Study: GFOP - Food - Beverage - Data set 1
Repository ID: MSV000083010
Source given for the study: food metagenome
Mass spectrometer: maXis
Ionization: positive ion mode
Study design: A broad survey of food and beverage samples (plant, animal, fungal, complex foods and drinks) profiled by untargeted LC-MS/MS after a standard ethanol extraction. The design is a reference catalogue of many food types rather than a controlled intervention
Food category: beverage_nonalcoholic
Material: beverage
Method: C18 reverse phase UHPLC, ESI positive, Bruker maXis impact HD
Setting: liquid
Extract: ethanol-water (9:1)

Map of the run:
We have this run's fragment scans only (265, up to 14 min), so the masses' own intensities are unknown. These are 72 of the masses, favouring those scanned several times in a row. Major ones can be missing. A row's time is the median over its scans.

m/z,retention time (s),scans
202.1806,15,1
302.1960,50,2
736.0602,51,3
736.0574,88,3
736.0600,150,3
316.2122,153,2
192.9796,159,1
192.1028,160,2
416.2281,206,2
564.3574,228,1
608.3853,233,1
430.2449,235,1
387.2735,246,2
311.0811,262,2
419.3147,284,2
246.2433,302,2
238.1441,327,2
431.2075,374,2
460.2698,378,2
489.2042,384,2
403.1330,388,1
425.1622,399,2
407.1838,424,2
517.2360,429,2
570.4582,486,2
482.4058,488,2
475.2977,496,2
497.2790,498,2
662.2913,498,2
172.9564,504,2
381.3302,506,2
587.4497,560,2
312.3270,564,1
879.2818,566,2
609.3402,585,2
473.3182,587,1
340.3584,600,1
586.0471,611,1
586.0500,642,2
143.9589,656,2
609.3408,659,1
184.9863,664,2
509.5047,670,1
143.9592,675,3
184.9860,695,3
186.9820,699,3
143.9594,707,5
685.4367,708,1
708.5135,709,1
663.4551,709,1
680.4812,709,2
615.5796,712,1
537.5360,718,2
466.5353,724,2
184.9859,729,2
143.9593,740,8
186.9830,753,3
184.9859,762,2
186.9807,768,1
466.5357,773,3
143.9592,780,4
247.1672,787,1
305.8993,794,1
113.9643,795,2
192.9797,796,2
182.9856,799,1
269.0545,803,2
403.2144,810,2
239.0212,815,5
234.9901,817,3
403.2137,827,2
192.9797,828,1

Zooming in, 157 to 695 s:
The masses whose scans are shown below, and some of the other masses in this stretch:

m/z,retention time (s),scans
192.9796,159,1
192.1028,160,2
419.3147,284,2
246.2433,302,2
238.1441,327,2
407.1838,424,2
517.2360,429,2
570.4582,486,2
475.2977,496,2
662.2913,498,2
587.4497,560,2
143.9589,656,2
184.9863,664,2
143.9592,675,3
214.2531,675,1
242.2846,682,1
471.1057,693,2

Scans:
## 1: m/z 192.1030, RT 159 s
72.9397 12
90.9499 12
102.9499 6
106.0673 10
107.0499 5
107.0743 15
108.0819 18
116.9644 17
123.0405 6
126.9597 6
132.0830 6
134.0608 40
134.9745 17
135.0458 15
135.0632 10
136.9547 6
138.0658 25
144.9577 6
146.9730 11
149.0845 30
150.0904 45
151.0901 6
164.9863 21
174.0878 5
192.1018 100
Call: Ion formula probably C11H14NO2+.

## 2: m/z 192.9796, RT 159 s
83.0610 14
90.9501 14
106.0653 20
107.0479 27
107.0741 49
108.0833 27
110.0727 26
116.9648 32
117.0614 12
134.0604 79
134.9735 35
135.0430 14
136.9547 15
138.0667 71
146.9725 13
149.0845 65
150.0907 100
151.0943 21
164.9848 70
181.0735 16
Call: Neutral losses: CO to 164.9848.

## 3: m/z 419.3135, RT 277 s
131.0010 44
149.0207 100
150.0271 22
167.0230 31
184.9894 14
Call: Ion formula probably C24H44NaO4+. Some main peaks are unassigned, so the spectrum may be mixed.

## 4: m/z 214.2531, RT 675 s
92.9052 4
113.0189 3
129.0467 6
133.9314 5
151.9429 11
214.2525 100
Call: Composition C14H32N+; not identified further.

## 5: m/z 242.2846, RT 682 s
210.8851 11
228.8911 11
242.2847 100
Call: Ion formula probably C16H36N+. This scan alone may not settle the call.

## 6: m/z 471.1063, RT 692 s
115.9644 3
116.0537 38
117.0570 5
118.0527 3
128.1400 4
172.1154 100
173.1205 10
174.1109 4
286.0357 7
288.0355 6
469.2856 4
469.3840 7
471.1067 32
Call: Ranked ion formulas (unconfirmed): C19H23N2O10S+ 0.23.

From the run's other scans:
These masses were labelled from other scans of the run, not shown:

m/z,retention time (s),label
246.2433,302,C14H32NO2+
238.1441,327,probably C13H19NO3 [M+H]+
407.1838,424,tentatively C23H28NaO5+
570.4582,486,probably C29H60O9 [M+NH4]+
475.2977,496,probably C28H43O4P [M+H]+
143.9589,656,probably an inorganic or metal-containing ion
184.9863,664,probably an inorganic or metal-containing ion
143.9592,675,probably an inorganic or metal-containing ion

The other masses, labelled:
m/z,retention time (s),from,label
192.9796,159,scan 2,unknown
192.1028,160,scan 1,tentatively C11H14NO2+
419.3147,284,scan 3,tentatively C24H44NaO4+ (the spectrum may be mixed)
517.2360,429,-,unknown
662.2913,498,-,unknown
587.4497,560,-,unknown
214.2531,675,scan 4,probably C14H32N+
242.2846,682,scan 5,tentatively C16H36N+
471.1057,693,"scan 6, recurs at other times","unknown (perhaps background, or a peak's tail)"